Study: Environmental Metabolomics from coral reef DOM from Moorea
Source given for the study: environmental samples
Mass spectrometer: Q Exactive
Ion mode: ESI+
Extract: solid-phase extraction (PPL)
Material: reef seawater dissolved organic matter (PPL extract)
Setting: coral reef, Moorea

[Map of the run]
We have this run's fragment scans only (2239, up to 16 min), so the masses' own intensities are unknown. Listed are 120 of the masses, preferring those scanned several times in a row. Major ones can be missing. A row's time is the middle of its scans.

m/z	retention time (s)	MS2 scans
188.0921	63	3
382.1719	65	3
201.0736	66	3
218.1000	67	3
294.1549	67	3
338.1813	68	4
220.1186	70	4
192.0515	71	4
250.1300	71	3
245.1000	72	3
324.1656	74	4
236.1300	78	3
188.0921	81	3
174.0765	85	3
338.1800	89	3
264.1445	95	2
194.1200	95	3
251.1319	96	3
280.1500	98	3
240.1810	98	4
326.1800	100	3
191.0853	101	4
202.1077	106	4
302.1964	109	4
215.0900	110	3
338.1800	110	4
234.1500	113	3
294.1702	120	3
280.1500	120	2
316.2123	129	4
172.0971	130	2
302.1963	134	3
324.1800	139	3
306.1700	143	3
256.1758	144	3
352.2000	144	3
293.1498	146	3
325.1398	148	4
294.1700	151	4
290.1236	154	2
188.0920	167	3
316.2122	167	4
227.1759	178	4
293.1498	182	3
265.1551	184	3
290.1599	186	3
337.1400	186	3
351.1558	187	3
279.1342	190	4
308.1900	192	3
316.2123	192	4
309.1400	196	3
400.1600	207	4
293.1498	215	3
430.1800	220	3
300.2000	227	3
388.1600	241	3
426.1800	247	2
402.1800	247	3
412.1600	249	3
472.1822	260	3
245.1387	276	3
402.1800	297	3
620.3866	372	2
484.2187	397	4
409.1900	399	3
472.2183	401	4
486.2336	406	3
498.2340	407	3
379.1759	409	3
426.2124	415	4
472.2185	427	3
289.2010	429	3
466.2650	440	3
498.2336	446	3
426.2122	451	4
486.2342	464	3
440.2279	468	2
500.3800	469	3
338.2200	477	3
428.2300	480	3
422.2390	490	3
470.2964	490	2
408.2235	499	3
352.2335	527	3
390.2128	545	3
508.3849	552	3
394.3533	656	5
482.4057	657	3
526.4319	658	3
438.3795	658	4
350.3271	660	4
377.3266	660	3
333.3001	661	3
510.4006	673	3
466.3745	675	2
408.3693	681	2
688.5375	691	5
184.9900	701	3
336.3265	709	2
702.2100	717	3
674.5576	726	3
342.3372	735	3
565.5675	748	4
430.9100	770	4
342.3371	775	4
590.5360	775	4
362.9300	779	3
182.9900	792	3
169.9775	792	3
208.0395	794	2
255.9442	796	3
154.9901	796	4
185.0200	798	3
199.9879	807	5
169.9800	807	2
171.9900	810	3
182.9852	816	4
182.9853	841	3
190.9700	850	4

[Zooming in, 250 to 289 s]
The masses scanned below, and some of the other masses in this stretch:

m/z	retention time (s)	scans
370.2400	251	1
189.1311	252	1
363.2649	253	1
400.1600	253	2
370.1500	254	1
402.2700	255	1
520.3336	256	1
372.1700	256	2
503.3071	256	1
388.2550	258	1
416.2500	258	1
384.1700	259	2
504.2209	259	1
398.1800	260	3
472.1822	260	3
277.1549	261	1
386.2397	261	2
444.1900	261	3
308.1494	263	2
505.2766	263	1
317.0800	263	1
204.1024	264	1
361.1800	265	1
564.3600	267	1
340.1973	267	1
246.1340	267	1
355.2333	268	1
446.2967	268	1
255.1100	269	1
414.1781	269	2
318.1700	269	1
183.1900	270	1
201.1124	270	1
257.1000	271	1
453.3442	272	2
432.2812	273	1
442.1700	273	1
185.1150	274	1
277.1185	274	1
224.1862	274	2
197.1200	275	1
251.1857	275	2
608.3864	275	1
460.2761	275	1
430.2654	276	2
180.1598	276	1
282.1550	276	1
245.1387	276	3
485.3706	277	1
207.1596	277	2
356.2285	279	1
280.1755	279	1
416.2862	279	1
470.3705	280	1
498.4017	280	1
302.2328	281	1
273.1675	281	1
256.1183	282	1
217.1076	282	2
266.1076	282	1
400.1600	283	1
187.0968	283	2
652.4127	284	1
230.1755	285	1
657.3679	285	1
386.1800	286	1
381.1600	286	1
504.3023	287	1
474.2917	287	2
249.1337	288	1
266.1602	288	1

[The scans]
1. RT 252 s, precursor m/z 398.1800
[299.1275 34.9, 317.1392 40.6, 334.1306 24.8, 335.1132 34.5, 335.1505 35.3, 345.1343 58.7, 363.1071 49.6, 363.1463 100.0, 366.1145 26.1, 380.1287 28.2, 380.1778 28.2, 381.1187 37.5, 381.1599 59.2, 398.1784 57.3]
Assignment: Unknown.

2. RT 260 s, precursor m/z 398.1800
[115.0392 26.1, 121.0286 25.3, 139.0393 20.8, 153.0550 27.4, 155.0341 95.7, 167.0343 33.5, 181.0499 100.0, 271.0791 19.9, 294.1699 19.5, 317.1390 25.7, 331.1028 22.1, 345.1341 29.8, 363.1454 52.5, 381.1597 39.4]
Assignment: C19H28NO8+; most likely C19H24O8 as [M+NH4]+. No structure assigned. Confidence 0.96.
Assigned peaks:
- m/z 363.1454 C19H23O7+
- m/z 345.1341 C19H21O6+
- m/z 317.1390 C18H21O5+
- m/z 294.1699 C16H24NO4+
- m/z 181.0499 C9H9O4+
- m/z 167.0343 C8H7O4+
- m/z 155.0341 C7H7O4+
- m/z 153.0550 C8H9O3+
- m/z 139.0393 C7H7O3+
- m/z 121.0286 C7H5O2+
- m/z 115.0392 C5H7O3+

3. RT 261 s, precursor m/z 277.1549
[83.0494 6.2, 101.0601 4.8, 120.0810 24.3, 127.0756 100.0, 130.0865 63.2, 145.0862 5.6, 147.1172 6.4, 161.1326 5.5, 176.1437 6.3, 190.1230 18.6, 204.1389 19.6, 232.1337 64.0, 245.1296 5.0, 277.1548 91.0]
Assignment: C15H21N2O3+; most likely C15H20N2O3 as [M+H]+. No structure assigned. Confidence 0.70.
Assigned peaks:
- m/z 277.1548 C15H21N2O3+ (precursor)
- m/z 245.1296 C14H17N2O2+
- m/z 232.1337 C14H18NO2+
- m/z 204.1389 C13H18NO+
- m/z 190.1230 C12H16NO+
- m/z 176.1437 C12H18N+
- m/z 161.1326 C12H17+
- m/z 147.1172 C11H15+
- m/z 145.0862 C7H13O3+
- m/z 130.0865 C6H12NO2+
- m/z 127.0756 C7H11O2+
- m/z 120.0810 C8H10N+
- m/z 101.0601 C5H9O2+
- m/z 83.0494 C5H7O+

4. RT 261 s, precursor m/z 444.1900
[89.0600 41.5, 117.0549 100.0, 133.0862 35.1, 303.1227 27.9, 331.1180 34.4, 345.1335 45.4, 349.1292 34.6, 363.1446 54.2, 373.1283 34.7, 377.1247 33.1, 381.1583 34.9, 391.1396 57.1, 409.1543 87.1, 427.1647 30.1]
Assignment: Precursor loses NH3 to 427.1647. By mass alone: 133.0862 C6H13O3+, 117.0549 C5H9O3+, 89.0600 C4H9O2+. Commonly read as 133.0862 (polyethylene glycol unit), 89.0600 (polyethylene glycol unit), though other structures fit.

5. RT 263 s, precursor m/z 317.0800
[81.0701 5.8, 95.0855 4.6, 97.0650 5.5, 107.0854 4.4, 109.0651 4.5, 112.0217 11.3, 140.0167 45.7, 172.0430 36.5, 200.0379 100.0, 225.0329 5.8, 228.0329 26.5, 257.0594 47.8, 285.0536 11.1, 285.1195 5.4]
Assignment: C12H17N2O6S+; most likely C12H16N2O6S as [M+H]+. No structure assigned. Confidence 0.95. Likely class: Carboxylic acids and derivatives.
Assigned peaks:
- m/z 285.0536 C11H13N2O5S+
- m/z 257.0594 C10H13N2O4S+
- m/z 228.0329 C9H10NO4S+
- m/z 225.0329 C9H9N2O3S+
- m/z 200.0379 C8H10NO3S+
- m/z 172.0430 C7H10NO2S+
- m/z 140.0167 C6H6NOS+
- m/z 112.0217 C5H6NS+
- m/z 109.0651 C7H9O+
- m/z 107.0854 C8H11+
- m/z 97.0650 C6H9O+
- m/z 95.0855 C7H11+
- m/z 81.0701 C6H9+
Candidates for C12H16N2O6S [M+H]+, with the chance of each:
- COC(=O)CNC(=O)C1CSC2(C(=O)OC)CCC(=O)N12 (in silico) 0.11
- something else 0.89

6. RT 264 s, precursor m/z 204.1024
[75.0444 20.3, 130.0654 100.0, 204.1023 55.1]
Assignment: The ion is C12H14NO2+. Confidence 0.99.
Assigned peaks:
- m/z 204.1023 C12H14NO2+ (precursor)
- m/z 130.0654 C9H8N+
- m/z 75.0444 C3H7O2+

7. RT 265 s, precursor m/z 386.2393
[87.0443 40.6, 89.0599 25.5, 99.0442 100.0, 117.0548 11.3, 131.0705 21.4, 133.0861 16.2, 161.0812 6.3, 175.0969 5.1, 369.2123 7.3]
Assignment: C16H36NO9+; most likely C16H32O9 as [M+NH4]+. No structure assigned. Confidence 1.00.
Assigned peaks:
- m/z 369.2123 C16H33O9+
- m/z 175.0969 C8H15O4+
- m/z 161.0812 C7H13O4+
- m/z 133.0861 C6H13O3+
- m/z 131.0705 C6H11O3+
- m/z 117.0548 C5H9O3+
- m/z 99.0442 C5H7O2+
- m/z 89.0599 C4H9O2+
- m/z 87.0443 C4H7O2+
Candidates for C16H32O9 [M+NH4]+, with the chance of each:
- COC(=O)CCOCCOCCOCCOCCOCCOCCO 0.27
- something else 0.73

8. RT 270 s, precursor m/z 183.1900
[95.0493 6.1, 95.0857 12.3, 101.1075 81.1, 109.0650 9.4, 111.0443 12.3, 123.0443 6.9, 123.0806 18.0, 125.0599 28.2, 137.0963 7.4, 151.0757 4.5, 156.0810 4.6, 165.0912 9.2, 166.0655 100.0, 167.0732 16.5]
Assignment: No confident match or formula.

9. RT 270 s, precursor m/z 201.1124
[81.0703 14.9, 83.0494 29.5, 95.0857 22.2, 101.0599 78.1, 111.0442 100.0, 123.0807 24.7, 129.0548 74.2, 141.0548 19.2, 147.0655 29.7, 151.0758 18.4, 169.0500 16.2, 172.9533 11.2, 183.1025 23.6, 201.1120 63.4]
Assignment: The ion is C10H17O4+. Possibly formed in the source. Confidence 1.00.
Assigned peaks:
- m/z 201.1120 C10H17O4+ (precursor)
- m/z 183.1025 C10H15O3+
- m/z 151.0758 C9H11O2+
- m/z 147.0655 C6H11O4+
- m/z 141.0548 C7H9O3+
- m/z 129.0548 C6H9O3+
- m/z 123.0807 C8H11O+
- m/z 111.0442 C6H7O2+
- m/z 101.0599 C5H9O2+
- m/z 95.0857 C7H11+
- m/z 83.0494 C5H7O+
- m/z 81.0703 C6H9+

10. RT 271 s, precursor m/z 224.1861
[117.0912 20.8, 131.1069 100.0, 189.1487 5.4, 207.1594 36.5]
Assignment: C10H26NO4+; most likely C10H22O4 as [M+NH4]+. No structure assigned. Confidence 0.98. Likely class: Organooxygen compounds.
Assigned peaks:
- m/z 207.1594 C10H23O4+
- m/z 189.1487 C10H21O3+
- m/z 131.1069 C7H15O2+
- m/z 117.0912 C6H13O2+
Candidates for C10H22O4 [M+NH4]+, with the chance of each:
- COCC(C)OCC(C)OCC(C)O 0.08
- 3-[3-(3-methoxypropoxy)propoxy]propan-1-ol, COCCCOCCCOCCCO 0.07
- 1-[1-(2-methoxypropoxy)propan-2-yloxy]propan-2-ol, COC(C)COCC(C)OCC(C)O 0.07
- 1-[2-(2-methoxypropoxy)propoxy]propan-2-ol, COC(C)COC(C)COCC(C)O 0.03
- something else 0.75

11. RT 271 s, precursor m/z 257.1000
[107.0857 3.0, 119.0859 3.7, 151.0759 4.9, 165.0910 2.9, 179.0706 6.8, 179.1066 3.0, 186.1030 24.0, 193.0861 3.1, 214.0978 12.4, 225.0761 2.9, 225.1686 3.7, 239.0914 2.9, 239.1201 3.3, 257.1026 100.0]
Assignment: By mass alone: 119.0859 C9H11+, 107.0857 C8H11+.

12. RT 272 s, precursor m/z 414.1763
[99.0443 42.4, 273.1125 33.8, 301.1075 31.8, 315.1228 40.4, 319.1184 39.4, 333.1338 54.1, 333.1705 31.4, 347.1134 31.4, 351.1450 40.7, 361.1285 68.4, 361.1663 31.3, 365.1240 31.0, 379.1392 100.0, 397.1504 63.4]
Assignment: C19H28NO9+; most likely C19H24O9 as [M+NH4]+. No structure assigned. Confidence 0.97.
Assigned peaks:
- m/z 397.1504 C19H25O9+
- m/z 379.1392 C19H23O8+
- m/z 365.1240 C18H21O8+
- m/z 361.1285 C19H21O7+
- m/z 351.1450 C18H23O7+
- m/z 347.1134 C18H19O7+
- m/z 333.1338 C18H21O6+
- m/z 319.1184 C17H19O6+
- m/z 315.1228 C18H19O5+
- m/z 301.1075 C17H17O5+
- m/z 273.1125 C16H17O4+
- m/z 99.0443 C5H7O2+

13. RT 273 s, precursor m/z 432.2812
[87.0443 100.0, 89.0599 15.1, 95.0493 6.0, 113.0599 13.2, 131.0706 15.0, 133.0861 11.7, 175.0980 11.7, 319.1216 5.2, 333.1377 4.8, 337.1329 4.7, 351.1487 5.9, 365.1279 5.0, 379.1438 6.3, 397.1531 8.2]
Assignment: Likely Nonaethylene glycol, OCCOCCOCCOCCOCCOCCOCCOCCOCCO or a close isomer (C18H38O10, [M+NH4]+). A better scan would help confirm this. Confidence 0.80.
Assigned peaks:
- m/z 133.0861 C6H13O3+
- m/z 131.0706 C6H11O3+
- m/z 113.0599 C6H9O2+
- m/z 95.0493 C6H7O+
- m/z 89.0599 C4H9O2+
- m/z 87.0443 C4H7O2+
Candidates for C18H38O10 [M+NH4]+, with the chance of each:
- Nonaethylene glycol, OCCOCCOCCOCCOCCOCCOCCOCCOCCO 0.27
- something else 0.73

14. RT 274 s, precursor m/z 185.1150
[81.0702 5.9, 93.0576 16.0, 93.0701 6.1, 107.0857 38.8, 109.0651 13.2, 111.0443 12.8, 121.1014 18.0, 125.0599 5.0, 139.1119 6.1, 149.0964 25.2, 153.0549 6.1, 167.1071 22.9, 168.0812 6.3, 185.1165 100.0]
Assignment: The ion is C8H18NaO3+. Another ion of the same compound would help confirm this.

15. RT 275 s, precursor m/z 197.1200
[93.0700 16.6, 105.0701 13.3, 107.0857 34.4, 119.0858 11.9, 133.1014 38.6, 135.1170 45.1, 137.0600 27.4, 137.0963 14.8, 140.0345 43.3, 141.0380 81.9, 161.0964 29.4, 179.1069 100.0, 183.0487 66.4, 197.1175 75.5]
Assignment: C11H17O3+; most likely C11H16O3 as [M+H]+. No structure assigned. Confidence 0.83.
Assigned peaks:
- m/z 197.1175 C11H17O3+ (precursor)
- m/z 179.1069 C11H15O2+
- m/z 161.0964 C11H13O+
- m/z 137.0963 C9H13O+
- m/z 137.0600 C8H9O2+
- m/z 135.1170 C10H15+
- m/z 133.1014 C10H13+
- m/z 119.0858 C9H11+
- m/z 107.0857 C8H11+
- m/z 105.0701 C8H9+
- m/z 93.0700 C7H9+
Candidates for C11H16O3 [M+H]+, with the chance of each:
- Loliolide, CC1(C)CC(O)CC2(C)OC(=O)C=C12 0.19
- something else 0.81

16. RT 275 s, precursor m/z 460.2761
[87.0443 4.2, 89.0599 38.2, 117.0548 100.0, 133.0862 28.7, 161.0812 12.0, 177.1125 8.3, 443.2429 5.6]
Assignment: [M+NH4]+ of C19H38O11, probably COC(=O)COCCOCCOCCOCCOCCOCCOCCOCCO. Confidence 0.74. Likely class: Carboxylic acids and derivatives.
Assigned peaks:
- m/z 177.1125 C8H17O4+ from *CCOCCOCCOCCO
- m/z 161.0812 C7H13O4+
- m/z 133.0862 C6H13O3+ from *CCOCCOCCO
- m/z 117.0548 C5H9O3+
- m/z 89.0599 C4H9O2+ from *CCOCCO
- m/z 87.0443 C4H7O2+
Candidates for C19H38O11 [M+NH4]+, with the chance of each:
- COC(=O)COCCOCCOCCOCCOCCOCCOCCOCCO 0.74
- O=C(O)CCOCCOCCOCCOCCOCCOCCOCCOCCO 0.05
- something else 0.21

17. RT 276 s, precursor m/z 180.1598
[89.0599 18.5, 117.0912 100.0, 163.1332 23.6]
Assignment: Tentatively Diethylene glycol diethyl ether, CCOCCOCCOCC (C8H18O3, [M+NH4]+). Confidence 0.54.
Assigned peaks:
- m/z 163.1332 C8H19O3+
- m/z 117.0912 C6H13O2+
- m/z 89.0599 C4H9O2+
Candidates for C8H18O3 [M+NH4]+, with the chance of each:
- Diethylene glycol diethyl ether, CCOCCOCCOCC 0.54
- 2,2-diethoxy-1-methoxypropane, CCOC(C)(COC)OCC 0.11
- 1,1,2-triethoxyethane, CCOCC(OCC)OCC 0.03
- 1,1-diethoxy-2-methoxypropane, CCOC(OCC)C(C)OC 0.03
- something else 0.29

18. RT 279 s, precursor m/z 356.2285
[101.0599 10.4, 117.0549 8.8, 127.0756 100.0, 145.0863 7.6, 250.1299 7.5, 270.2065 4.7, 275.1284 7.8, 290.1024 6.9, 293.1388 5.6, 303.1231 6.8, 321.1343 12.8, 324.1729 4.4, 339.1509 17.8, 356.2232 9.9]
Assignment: C15H34NO8+; most likely C15H30O8 as [M+NH4]+. No structure assigned. A better scan would help confirm this. Confidence 0.84.
Assigned peaks:
- m/z 145.0863 C7H13O3+
- m/z 127.0756 C7H11O2+
- m/z 117.0549 C5H9O3+
- m/z 101.0599 C5H9O2+

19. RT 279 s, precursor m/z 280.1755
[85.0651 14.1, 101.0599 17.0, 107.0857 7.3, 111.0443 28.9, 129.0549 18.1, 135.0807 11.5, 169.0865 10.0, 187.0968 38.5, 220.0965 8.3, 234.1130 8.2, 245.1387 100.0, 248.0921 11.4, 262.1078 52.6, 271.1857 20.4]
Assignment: C12H26NO6+; most likely C12H22O6 as [M+NH4]+. No structure assigned. Confidence 0.89. Likely class: Fatty Acyls. A better scan would help confirm this.
Assigned peaks:
- m/z 245.1387 C12H21O5+
- m/z 187.0968 C9H15O4+
- m/z 169.0865 C9H13O3+
- m/z 135.0807 C9H11O+
- m/z 129.0549 C6H9O3+
- m/z 111.0443 C6H7O2+
- m/z 107.0857 C8H11+
- m/z 101.0599 C5H9O2+
- m/z 85.0651 C5H9O+
Candidates for C12H22O6 [M+NH4]+, with the chance of each:
- bis(2-hydroxypropyl) hexanedioate, CC(O)COC(=O)CCCCC(=O)OCC(C)O 0.32
- bis(1-hydroxypropan-2-yl) hexanedioate, CC(CO)OC(=O)CCCCC(=O)OC(C)CO 0.05
- bis(3-hydroxypropyl) hexanedioate, O=C(CCCCC(=O)OCCCO)OCCCO 0.04
- something else 0.59

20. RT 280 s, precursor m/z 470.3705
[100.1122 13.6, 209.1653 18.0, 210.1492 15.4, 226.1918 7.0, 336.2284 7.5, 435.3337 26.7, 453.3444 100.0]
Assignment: Tentatively O=C1CCCCC(=O)NCCCCCCNC(=O)CCCCC(=O)NCCCCCCN1 (C24H44N4O4, [M+NH4]+). Confidence 0.68. Likely class: Lactams.
Assigned peaks:
- m/z 453.3444 C24H45N4O4+
- m/z 435.3337 C24H43N4O3+
- m/z 226.1918 C12H24N3O+
- m/z 210.1492 C12H20NO2+
- m/z 209.1653 C12H21N2O+
- m/z 100.1122 C6H14N+
Candidates for C24H44N4O4 [M+NH4]+, with the chance of each:
- O=C1CCCCC(=O)NCCCCCCNC(=O)CCCCC(=O)NCCCCCCN1 0.68
- something else 0.32

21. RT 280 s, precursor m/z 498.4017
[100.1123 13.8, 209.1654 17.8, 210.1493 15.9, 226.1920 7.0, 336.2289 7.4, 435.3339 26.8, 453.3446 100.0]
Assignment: Precursor loses C2H7N to 453.3446. By mass alone: 100.1123 C6H14N+.

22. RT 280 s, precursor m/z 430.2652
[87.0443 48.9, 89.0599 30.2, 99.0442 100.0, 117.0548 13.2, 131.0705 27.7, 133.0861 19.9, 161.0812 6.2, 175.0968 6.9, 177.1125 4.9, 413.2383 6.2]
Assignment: [M+NH4]+ of C18H36O10; a weak lead is COC(=O)CCOCCOCCOCCOCCOCCOCCOCCO or something close to it. Confidence 0.51.
Assigned peaks:
- m/z 413.2383 C18H37O10+
- m/z 177.1125 C8H17O4+
- m/z 175.0968 C8H15O4+
- m/z 161.0812 C7H13O4+
- m/z 133.0861 C6H13O3+
- m/z 131.0705 C6H11O3+
- m/z 117.0548 C5H9O3+
- m/z 99.0442 C5H7O2+
- m/z 89.0599 C4H9O2+
- m/z 87.0443 C4H7O2+
Candidates for C18H36O10 [M+NH4]+, with the chance of each:
- COC(=O)CCOCCOCCOCCOCCOCCOCCOCCO 0.27
- something else 0.73

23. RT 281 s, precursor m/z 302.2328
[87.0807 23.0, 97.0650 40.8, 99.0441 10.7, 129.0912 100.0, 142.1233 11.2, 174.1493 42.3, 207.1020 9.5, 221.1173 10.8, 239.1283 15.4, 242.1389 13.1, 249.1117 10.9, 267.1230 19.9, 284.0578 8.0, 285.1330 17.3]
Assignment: Candidate ion formulas, none certain: C16H32NO4+ 0.39. By mass alone: 174.1493 C9H20NO2+, 142.1233 C8H16NO+, 129.0912 C7H13O2+, 99.0441 C5H7O2+, 97.0650 C6H9O+, 87.0807 C5H11O+.

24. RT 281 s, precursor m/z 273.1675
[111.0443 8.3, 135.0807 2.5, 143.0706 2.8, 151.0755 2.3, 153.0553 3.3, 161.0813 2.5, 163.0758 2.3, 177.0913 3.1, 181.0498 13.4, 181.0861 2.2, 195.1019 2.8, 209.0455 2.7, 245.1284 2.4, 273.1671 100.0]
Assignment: The ion is C12H26NaO5+. Another ion of the same compound would help confirm this.

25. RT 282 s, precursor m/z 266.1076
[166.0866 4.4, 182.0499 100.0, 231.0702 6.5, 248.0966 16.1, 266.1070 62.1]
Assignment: [M+H]+ of C11H15N5OS, probably CSc1nc(NCC=C(C)CO)c2[nH]cnc2n1. Confidence 0.80. Likely class: Imidazopyrimidines.
Assigned peaks:
- m/z 266.1070 C11H16N5OS+ (precursor)
- m/z 248.0966 C11H14N5S+
- m/z 231.0702 C11H11N4S+
- m/z 182.0499 C6H8N5S+ from *Nc1nc(SC)nc2nc[nH]c12
Candidates for C11H15N5OS [M+H]+, with the chance of each:
- CSc1nc(NCC=C(C)CO)c2[nH]cnc2n1 0.80
- something else 0.20

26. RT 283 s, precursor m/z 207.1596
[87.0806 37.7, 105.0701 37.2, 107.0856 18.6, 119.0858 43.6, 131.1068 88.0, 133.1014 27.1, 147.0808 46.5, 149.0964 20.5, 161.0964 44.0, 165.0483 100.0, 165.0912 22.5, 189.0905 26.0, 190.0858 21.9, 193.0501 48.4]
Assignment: Elutes with scan 10, and together they fit one molecule, C10H22O4, as [M+NH4]+ there and [M+H]+ here. The ion is then C10H23O4+.

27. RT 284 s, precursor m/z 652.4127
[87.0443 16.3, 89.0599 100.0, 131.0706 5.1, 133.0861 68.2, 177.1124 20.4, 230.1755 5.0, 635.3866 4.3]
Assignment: C28H58O15, [M+NH4]+: HO-PEG14-OH or an isomer (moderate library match). OCCOCCOCCOCCOCCOCCOCCOCCOCCOCCOCCOCCOCCOCCO.
Assigned peaks:
- m/z 635.3866 C28H59O15+
- m/z 177.1124 C8H17O4+
- m/z 133.0861 C6H13O3+
- m/z 131.0706 C6H11O3+
- m/z 89.0599 C4H9O2+
- m/z 87.0443 C4H7O2+

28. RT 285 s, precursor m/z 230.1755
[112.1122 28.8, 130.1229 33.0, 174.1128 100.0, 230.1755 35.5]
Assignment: [M+H]+ of C12H23NO3, probably Icaridin, CCC(C)OC(=O)N1CCCCC1CCO. Confidence 0.81. Likely class: Piperidines.
Assigned peaks:
- m/z 230.1755 C12H24NO3+ (precursor)
- m/z 174.1128 C8H16NO3+ from *OC(=O)N1CCCCC1CCO
- m/z 130.1229 C7H16NO+ from *N1CCCCC1CCO
- m/z 112.1122 C7H14N+
Candidates for C12H23NO3 [M+H]+, with the chance of each:
- Icaridin, CCC(C)OC(=O)N1CCCCC1CCO 0.81
- something else 0.19

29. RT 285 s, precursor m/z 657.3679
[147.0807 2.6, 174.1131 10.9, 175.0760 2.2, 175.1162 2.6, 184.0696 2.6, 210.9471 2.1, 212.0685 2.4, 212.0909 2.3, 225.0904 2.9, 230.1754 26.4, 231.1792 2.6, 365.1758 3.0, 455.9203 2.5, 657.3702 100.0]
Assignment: Comes out with scan 27, and together they fit one molecule, C28H58O15, as [M+NH4]+ there and [M+Na]+ here. So this ion is probably C28H58NaO15+.

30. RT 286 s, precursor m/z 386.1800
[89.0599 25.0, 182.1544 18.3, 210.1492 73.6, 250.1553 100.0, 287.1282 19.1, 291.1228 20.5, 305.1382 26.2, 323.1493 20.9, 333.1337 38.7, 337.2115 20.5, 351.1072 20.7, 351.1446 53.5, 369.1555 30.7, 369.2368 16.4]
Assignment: The ion is C18H28NO8+. Confidence 1.00.
Assigned peaks:
- m/z 369.1555 C18H25O8+
- m/z 351.1446 C18H23O7+
- m/z 333.1337 C18H21O6+
- m/z 323.1493 C17H23O6+
- m/z 305.1382 C17H21O5+
- m/z 291.1228 C16H19O5+
- m/z 287.1282 C17H19O4+
- m/z 210.1492 C12H20NO2+
- m/z 182.1544 C11H20NO+
- m/z 89.0599 C4H9O2+

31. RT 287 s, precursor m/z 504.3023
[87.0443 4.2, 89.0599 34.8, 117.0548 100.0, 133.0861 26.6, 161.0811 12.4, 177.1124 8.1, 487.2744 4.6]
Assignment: [M+NH4]+ of C21H42O12, probably COC(=O)COCCOCCOCCOCCOCCOCCOCCOCCOCCO. Confidence 0.78. Likely class: Carboxylic acids and derivatives.
Assigned peaks:
- m/z 487.2744 C21H43O12+
- m/z 177.1124 C8H17O4+ from *CCOCCOCCOCCO
- m/z 161.0811 C7H13O4+
- m/z 133.0861 C6H13O3+ from *CCOCCOCCO
- m/z 117.0548 C5H9O3+
- m/z 89.0599 C4H9O2+ from *CCOCCO
- m/z 87.0443 C4H7O2+
Candidates for C21H42O12 [M+NH4]+, with the chance of each:
- COC(=O)COCCOCCOCCOCCOCCOCCOCCOCCOCCO 0.78
- something else 0.22

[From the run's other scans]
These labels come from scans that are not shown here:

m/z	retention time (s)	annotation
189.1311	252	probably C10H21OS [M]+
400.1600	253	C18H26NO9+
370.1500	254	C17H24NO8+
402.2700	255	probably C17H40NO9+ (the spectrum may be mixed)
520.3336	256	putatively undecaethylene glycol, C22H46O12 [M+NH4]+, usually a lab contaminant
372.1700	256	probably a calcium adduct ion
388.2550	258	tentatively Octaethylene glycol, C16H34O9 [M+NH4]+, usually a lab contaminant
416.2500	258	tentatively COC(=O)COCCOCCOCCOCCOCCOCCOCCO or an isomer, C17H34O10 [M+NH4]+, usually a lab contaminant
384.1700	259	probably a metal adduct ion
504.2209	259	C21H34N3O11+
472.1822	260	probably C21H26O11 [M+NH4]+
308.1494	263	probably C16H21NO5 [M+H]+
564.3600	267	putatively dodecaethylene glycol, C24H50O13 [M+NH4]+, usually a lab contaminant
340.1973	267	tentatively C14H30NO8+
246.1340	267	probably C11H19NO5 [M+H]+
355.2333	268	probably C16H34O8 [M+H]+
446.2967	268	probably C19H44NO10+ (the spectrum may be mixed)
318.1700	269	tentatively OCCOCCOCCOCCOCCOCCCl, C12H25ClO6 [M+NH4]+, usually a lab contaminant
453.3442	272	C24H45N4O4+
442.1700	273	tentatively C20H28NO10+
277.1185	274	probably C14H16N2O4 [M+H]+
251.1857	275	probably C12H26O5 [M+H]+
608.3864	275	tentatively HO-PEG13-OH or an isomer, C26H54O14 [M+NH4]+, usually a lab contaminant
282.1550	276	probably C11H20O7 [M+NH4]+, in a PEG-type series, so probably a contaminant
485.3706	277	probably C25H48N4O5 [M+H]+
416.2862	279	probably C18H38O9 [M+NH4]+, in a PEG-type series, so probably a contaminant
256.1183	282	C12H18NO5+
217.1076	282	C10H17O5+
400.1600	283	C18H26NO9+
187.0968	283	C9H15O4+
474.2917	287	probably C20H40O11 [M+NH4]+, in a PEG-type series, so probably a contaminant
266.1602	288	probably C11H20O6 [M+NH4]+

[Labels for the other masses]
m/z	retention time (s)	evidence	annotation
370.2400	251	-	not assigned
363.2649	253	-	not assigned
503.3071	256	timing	probably [M+H]+ of the molecule that gives 520.3336 (putatively undecaethylene glycol), usually a lab contaminant
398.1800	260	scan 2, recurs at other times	probably C19H24O8 [M+NH4]+ (perhaps background, or a peak's tail)
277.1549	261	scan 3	probably C15H20N2O3 [M+H]+
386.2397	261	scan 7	probably C16H32O9 [M+NH4]+, in a PEG-type series, so probably a contaminant
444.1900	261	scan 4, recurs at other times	not assigned (perhaps background, or a peak's tail)
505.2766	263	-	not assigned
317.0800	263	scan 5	probably C12H16N2O6S [M+H]+
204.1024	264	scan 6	C12H14NO2+
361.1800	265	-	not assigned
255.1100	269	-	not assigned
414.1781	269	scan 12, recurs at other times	probably C19H24O9 [M+NH4]+ (perhaps background, or a peak's tail)
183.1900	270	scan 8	not assigned
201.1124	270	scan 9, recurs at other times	C10H17O4+ (perhaps background, or a peak's tail)
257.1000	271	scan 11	not assigned
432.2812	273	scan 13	likely Nonaethylene glycol or an isomer, C18H38O10 [M+NH4]+, usually a lab contaminant
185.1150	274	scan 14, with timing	probably [M+Na]+ of the molecule that gives 180.1598 (tentatively Diethylene glycol diethyl ether), usually a lab contaminant
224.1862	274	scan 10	probably C10H22O4 [M+NH4]+
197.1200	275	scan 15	probably C11H16O3 [M+H]+
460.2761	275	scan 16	likely COC(=O)COCCOCCOCCOCCOCCOCCOCCOCCO, C19H38O11 [M+NH4]+, usually a lab contaminant
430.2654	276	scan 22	tentatively COC(=O)CCOCCOCCOCCOCCOCCOCCOCCO or an isomer, C18H36O10 [M+NH4]+, usually a lab contaminant
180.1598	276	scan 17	tentatively Diethylene glycol diethyl ether, C8H18O3 [M+NH4]+, usually a lab contaminant
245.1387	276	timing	probably [M+H-H2O]+ of the molecule that gives 280.1755 (C12H22O6)
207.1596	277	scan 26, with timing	probably [M+H]+ of the molecule that gives 224.1862 (C10H22O4)
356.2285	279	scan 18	probably C15H30O8 [M+NH4]+, in a PEG-type series, so probably a contaminant
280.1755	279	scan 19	probably C12H22O6 [M+NH4]+
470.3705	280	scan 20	tentatively O=C1CCCCC(=O)NCCCCCCNC(=O)CCCCC(=O)NCCCCCCN1, C24H44N4O4 [M+NH4]+, usually a lab contaminant
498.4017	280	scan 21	not assigned
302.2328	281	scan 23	not assigned
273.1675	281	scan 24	probably C12H26NaO5+
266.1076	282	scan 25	likely CSc1nc(NCC=C(C)CO)c2[nH]cnc2n1, C11H15N5OS [M+H]+
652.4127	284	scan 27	tentatively HO-PEG14-OH or an isomer, C28H58O15 [M+NH4]+, usually a lab contaminant
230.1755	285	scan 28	likely Icaridin, C12H23NO3 [M+H]+
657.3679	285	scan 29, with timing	probably [M+Na]+ of the molecule that gives 652.4127 (tentatively HO-PEG14-OH or an isomer), usually a lab contaminant
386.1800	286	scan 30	C18H28NO8+
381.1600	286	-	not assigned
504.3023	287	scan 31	likely COC(=O)COCCOCCOCCOCCOCCOCCOCCOCCOCCO, C21H42O12 [M+NH4]+, usually a lab contaminant
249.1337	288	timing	probably [M+H]+ of the molecule that gives 266.1602 (C11H20O6)

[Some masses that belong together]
- At 256 s, 2 masses probably come from one molecule, putatively undecaethylene glycol (C22H46O12), usually a lab contaminant: 520.3336 [M+NH4]+ and 503.3071 [M+H]+.
- At 274 s, 2 masses probably come from one molecule, C10H22O4: 224.1862 [M+NH4]+ and 207.1596 [M+H]+.
- At 276 s, 2 masses probably come from one molecule, tentatively Diethylene glycol diethyl ether (C8H18O3), usually a lab contaminant: 180.1598 [M+NH4]+ and 185.1150 [M+Na]+.
- At 279 s, 2 masses probably come from one molecule, C12H22O6: 280.1755 [M+NH4]+ and 245.1387 [M+H-H2O]+.
- At 284 s, 2 masses probably come from one molecule, tentatively HO-PEG14-OH or an isomer (C28H58O15), usually a lab contaminant: 652.4127 [M+NH4]+ and 657.3679 [M+Na]+.
- At 288 s, 2 masses probably come from one molecule, C11H20O6: 266.1602 [M+NH4]+ and 249.1337 [M+H]+.